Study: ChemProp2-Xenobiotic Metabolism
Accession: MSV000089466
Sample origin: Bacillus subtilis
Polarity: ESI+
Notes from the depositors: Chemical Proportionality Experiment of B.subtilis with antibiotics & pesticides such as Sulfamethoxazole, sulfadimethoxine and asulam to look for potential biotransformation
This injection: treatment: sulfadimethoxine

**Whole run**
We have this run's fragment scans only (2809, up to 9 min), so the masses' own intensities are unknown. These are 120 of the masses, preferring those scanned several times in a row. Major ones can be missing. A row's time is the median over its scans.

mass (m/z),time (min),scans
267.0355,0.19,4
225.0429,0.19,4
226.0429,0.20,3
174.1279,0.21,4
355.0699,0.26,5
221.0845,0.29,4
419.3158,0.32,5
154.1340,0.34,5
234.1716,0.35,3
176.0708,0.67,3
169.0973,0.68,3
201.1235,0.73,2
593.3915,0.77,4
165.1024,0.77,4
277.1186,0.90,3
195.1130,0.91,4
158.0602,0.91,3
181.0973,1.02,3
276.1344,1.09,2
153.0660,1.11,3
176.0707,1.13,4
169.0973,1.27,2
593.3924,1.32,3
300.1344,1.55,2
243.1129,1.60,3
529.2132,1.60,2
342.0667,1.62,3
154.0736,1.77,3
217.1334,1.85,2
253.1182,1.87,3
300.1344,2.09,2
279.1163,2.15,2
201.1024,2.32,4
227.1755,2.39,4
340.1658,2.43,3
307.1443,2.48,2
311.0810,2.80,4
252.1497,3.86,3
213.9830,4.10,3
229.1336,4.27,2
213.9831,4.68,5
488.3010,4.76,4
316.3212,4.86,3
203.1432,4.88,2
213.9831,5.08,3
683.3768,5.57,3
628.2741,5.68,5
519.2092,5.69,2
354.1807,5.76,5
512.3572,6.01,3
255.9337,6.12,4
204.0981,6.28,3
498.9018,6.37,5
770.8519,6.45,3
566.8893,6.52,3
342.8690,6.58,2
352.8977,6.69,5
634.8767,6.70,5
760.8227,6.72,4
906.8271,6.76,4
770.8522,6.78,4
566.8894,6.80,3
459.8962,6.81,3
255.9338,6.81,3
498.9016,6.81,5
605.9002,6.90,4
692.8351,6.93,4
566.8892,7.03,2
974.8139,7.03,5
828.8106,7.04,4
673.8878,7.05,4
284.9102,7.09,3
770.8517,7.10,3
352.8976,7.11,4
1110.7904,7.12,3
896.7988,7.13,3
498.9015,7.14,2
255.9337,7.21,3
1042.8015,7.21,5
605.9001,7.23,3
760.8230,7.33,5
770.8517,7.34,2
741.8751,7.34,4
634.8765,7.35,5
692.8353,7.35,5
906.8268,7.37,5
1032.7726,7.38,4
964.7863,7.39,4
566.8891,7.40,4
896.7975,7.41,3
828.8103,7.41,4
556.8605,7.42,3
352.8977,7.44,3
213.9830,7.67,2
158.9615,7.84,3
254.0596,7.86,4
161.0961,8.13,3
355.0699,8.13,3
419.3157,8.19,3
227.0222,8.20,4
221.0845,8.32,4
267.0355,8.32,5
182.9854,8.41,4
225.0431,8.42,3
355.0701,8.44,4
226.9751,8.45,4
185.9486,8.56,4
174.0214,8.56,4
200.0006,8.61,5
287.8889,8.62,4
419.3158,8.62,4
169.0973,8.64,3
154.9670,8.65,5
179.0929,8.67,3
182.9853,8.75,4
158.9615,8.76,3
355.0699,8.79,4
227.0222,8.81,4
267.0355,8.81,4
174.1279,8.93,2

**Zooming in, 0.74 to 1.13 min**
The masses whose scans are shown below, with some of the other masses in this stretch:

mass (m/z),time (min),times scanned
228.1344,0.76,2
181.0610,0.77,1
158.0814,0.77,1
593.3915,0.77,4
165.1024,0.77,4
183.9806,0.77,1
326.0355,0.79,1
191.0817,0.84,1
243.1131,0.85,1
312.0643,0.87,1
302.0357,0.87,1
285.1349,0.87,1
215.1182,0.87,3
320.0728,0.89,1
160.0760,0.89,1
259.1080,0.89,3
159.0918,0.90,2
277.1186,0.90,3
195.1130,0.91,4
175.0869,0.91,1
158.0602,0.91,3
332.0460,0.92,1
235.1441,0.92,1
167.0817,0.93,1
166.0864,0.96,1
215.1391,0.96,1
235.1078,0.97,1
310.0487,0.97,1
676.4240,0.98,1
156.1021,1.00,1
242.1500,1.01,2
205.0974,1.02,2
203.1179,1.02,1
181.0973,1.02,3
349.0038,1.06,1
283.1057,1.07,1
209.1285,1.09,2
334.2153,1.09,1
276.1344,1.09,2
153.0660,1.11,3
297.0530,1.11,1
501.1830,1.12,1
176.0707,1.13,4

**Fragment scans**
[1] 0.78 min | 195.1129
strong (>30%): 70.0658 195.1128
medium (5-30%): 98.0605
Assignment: Tentatively O=C1C2CCCN2C(=O)C2CCCN12 or a related isomer (C10H14N2O2, [M+H]+).
Peaks:
70.0658 C4H8N+
98.0605 C5H8NO+ (loss of C5H7NO)
195.1128 C10H15N2O2+ precursor

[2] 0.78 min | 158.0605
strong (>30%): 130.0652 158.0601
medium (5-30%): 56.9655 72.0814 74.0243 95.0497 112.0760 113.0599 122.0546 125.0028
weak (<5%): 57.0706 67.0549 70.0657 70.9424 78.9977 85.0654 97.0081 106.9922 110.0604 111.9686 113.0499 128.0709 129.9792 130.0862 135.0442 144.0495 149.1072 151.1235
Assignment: Best ion formula, uncertain: C10H8NO+.

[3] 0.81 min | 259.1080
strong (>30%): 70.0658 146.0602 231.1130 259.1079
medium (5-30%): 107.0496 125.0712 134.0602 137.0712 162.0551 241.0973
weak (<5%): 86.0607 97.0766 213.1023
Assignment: Ion C14H15N2O3+, likely [M+H]+ of C14H14N2O3; structure open.
Possible structures for C14H14N2O3 [M+H]+ (probability):
0.13 O=C1NC(=Cc2ccc(O)cc2)C(=O)N2CCCC12 (in silico)
0.03 O=C1C(=Cc2ccccc2)NC(=O)C2(O)CCCN12
0.84 something else
Peaks:
70.0658 C4H8N+
86.0607 C4H8NO+
97.0766 C5H9N2+
107.0496 C7H7O+
125.0712 C6H9N2O+
134.0602 C8H8NO+
137.0712 C7H9N2O+
146.0602 C9H8NO+
162.0551 C9H8NO2+ (loss of C5H7NO)
213.1023 C13H13N2O+ (loss of CH2O2)
231.1130 C13H15N2O2+ (loss of CO)
241.0973 C14H13N2O2+ (loss of H2O)
259.1079 C14H15N2O3+ precursor

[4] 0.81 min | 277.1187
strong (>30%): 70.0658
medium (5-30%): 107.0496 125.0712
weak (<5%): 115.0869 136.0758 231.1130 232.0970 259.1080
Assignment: Ion C14H17N2O4+, likely [M+H]+ of C14H16N2O4; structure open.
Peaks:
70.0658 C4H8N+
107.0496 C7H7O+
115.0869 C5H11N2O+
125.0712 C6H9N2O+
136.0758 C8H10NO+
231.1130 C13H15N2O2+ (loss of CH2O2)
232.0970 C13H14NO3+ (loss of CH3NO)
259.1080 C14H15N2O3+ (loss of H2O)

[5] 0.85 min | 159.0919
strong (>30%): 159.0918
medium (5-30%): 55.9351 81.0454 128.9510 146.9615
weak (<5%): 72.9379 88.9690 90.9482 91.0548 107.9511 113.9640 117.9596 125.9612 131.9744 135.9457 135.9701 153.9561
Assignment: Best ion formula, uncertain: C10H11N2+.

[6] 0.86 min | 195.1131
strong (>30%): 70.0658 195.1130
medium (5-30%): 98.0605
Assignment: Tentatively O=C1C2CCCN2C(=O)C2CCCN12 or a related isomer (C10H14N2O2, [M+H]+).
Peaks:
70.0658 C4H8N+
98.0605 C5H8NO+ (loss of C5H7NO)
195.1130 C10H15N2O2+ precursor

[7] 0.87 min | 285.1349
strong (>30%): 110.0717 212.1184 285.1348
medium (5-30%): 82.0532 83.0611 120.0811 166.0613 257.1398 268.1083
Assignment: Likely CYCLO(-HIS-PHE), O=C1NC(Cc2cnc[nH]2)C(=O)NC1Cc1ccccc1 or a close isomer (C15H16N4O2, [M+H]+). Class: Carboxylic acids and derivatives.
Peaks:
83.0611 C4H7N2+
110.0717 C5H8N3+
120.0811 C8H10N+
166.0613 C7H8N3O2+
212.1184 C13H14N3+ (loss of C2H3NO2)
257.1398 C14H17N4O+ (loss of CO)
268.1083 C15H14N3O2+ (loss of NH3)
285.1348 C15H17N4O2+ precursor

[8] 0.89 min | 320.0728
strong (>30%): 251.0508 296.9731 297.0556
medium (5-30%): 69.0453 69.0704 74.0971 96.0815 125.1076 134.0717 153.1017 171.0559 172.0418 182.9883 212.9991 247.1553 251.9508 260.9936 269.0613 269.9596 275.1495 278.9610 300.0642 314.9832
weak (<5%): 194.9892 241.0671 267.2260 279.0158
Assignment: Fragments with one fitting formula: 69.0704 C5H9+, 69.0453 C3H5N2+. Formula: undetermined. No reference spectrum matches.

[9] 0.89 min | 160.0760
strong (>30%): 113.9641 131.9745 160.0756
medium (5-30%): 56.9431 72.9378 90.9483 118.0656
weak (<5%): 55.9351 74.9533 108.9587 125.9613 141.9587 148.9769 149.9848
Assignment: The ion is C10H10NO+. This scan alone may not settle the call.

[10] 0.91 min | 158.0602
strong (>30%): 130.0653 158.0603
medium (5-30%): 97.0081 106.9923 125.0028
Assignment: Tentatively Indole-3-acetic acid, O=C(O)Cc1c[nH]c2ccccc12 (C10H9NO2, [M+H-H2O]+).
Possible structures for C10H9NO2 [M+H-H2O]+ (probability):
0.51 Indole-3-acetic acid, O=C(O)Cc1c[nH]c2ccccc12
0.49 something else
Peaks:
130.0653 C9H8N+ (loss of CO)
158.0603 C10H8NO+ precursor

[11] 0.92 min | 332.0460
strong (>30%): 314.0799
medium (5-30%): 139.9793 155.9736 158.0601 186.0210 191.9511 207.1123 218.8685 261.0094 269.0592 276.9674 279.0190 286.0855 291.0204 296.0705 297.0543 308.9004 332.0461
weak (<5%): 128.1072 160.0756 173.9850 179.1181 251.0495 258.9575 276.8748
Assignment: Probably not a sample metabolite as such: iron adduct ion, FeC14H16N2O4+.

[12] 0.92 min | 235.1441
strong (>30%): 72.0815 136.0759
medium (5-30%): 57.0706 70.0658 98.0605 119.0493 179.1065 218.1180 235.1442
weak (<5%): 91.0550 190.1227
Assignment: Ion C13H19N2O2+, likely [M+H]+ of C13H18N2O2; structure open. Class: Carboxylic acids and derivatives.
Possible structures for C13H18N2O2 [M+H]+ (probability):
0.50 2-amino-3-(4-hydroxyphenyl)-1-pyrrolidin-1-ylpropan-1-one, NC(Cc1ccc(O)cc1)C(=O)N1CCCC1
0.50 something else
Peaks:
57.0706 C4H9+
70.0658 C4H8N+
72.0815 C4H10N+
91.0550 C7H7+
98.0605 C5H8NO+
119.0493 C8H7O+
136.0759 C8H10NO+ (loss of C5H9NO)
179.1065 C11H15O2+ (loss of C2H4N2)
190.1227 C12H16NO+ (loss of CH3NO)
218.1180 C13H16NO2+ (loss of NH3)
235.1442 C13H19N2O2+ precursor

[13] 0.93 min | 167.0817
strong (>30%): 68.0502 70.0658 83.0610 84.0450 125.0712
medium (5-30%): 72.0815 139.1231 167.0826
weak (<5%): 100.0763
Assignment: The ion is C8H11N2O2+.
Peaks:
68.0502 C4H6N+ (loss of C4H5NO2)
70.0658 C4H8N+ (loss of C4H3NO2)
83.0610 C4H7N2+ (loss of C4H4O2)
84.0450 C4H6NO+ (loss of C4H5NO)
100.0763 C5H10NO+ (loss of C3HNO)
125.0712 C6H9N2O+ (loss of C2H2O)
167.0826 C8H11N2O2+ precursor

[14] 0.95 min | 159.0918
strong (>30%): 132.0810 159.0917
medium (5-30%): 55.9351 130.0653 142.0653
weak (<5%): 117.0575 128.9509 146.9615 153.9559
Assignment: Ion C10H11N2+, likely [M+H]+ of C10H10N2; structure open.
Possible structures for C10H10N2 [M+H]+ (probability):
0.15 1,2,3,4-tetrahydropyrrolo[2,3-b]indole, c1ccc2c3c([nH]c2c1)NCC3
0.85 something else
Peaks:
130.0653 C9H8N+ (loss of CH3N)
132.0810 C9H10N+ (loss of HCN)
142.0653 C10H8N+ (loss of NH3)
159.0917 C10H11N2+ precursor

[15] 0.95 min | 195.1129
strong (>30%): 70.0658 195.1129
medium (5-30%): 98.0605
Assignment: Likely O=C1C2CCCN2C(=O)C2CCCN12 or a close isomer (C10H14N2O2, [M+H]+).
Peaks:
70.0658 C4H8N+
98.0605 C5H8NO+ (loss of C5H7NO)
195.1129 C10H15N2O2+ precursor

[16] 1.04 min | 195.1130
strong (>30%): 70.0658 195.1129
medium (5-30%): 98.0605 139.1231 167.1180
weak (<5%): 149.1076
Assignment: Tentatively O=C1C2CCCN2C(=O)C2CCCN12 or a related isomer (C10H14N2O2, [M+H]+).
Possible structures for C10H14N2O2 [M+H]+ (probability):
0.44 O=C1C2CCCN2C(=O)C2CCCN12
0.56 something else
Peaks:
70.0658 C4H8N+
98.0605 C5H8NO+ (loss of C5H7NO)
139.1231 C8H15N2+ (loss of C2O2)
149.1076 C9H13N2+ (loss of CH2O2)
167.1180 C9H15N2O+ (loss of CO)
195.1129 C10H15N2O2+ precursor

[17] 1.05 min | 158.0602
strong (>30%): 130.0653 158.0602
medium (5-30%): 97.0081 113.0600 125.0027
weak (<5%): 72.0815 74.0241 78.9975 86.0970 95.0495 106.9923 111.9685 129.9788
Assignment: Tentatively Indole-3-acetic acid, O=C(O)Cc1c[nH]c2ccccc12 (C10H9NO2, [M+H-H2O]+).

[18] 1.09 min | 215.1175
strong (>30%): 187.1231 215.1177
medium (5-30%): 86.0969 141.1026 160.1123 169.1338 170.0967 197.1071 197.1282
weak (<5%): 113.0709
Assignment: The ion is C13H15N2O+. This scan alone may not settle the call.
Peaks:
113.0709 C5H9N2O+
160.1123 C11H14N+ (loss of C2HNO)
170.0967 C12H12N+ (loss of CH3NO)
187.1231 C12H15N2+ (loss of CO)
197.1071 C13H13N2+ (loss of H2O)
215.1177 C13H15N2O+ precursor

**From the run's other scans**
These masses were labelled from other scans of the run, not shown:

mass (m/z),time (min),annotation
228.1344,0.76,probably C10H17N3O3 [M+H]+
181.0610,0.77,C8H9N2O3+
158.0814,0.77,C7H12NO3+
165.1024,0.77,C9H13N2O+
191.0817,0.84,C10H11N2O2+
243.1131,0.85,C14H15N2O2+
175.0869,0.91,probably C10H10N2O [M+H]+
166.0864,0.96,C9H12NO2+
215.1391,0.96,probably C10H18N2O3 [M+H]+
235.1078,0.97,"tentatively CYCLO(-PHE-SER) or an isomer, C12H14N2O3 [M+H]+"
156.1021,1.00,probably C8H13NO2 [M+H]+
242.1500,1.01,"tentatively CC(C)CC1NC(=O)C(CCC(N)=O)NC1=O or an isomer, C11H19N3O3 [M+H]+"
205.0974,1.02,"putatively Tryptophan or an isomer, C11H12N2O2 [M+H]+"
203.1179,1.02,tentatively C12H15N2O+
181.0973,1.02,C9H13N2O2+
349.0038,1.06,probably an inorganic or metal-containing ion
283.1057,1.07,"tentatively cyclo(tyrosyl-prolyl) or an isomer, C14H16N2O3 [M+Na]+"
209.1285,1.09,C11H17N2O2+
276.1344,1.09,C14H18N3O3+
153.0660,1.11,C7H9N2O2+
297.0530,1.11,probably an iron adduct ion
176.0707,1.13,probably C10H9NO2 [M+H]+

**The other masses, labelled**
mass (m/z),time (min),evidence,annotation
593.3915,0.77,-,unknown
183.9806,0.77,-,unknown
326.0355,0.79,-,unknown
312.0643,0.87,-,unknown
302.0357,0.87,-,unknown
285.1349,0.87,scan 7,"likely CYCLO(-HIS-PHE) or an isomer, C15H16N4O2 [M+H]+"
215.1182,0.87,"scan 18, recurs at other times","probably C13H15N2O+ (perhaps background, or a peak's tail)"
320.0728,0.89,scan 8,unknown
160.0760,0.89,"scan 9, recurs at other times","probably C10H10NO+ (perhaps background, or a peak's tail)"
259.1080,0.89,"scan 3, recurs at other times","probably C14H14N2O3 [M+H]+ (perhaps background, or a peak's tail)"
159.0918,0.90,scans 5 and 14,probably C10H10N2 [M+H]+
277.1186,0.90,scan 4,probably C14H16N2O4 [M+H]+
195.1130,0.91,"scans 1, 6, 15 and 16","likely O=C1C2CCCN2C(=O)C2CCCN12 or an isomer, C10H14N2O2 [M+H]+"
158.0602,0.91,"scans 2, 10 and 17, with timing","tentatively Indole-3-acetic acid, C10H9NO2 [M+H-H2O]+, though it may just be [M+H-NH3]+ of the molecule that gives 175.0869 (C10H10N2O)"
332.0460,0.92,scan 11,probably an iron adduct ion
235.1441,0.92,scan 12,probably C13H18N2O2 [M+H]+
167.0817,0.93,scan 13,C8H11N2O2+
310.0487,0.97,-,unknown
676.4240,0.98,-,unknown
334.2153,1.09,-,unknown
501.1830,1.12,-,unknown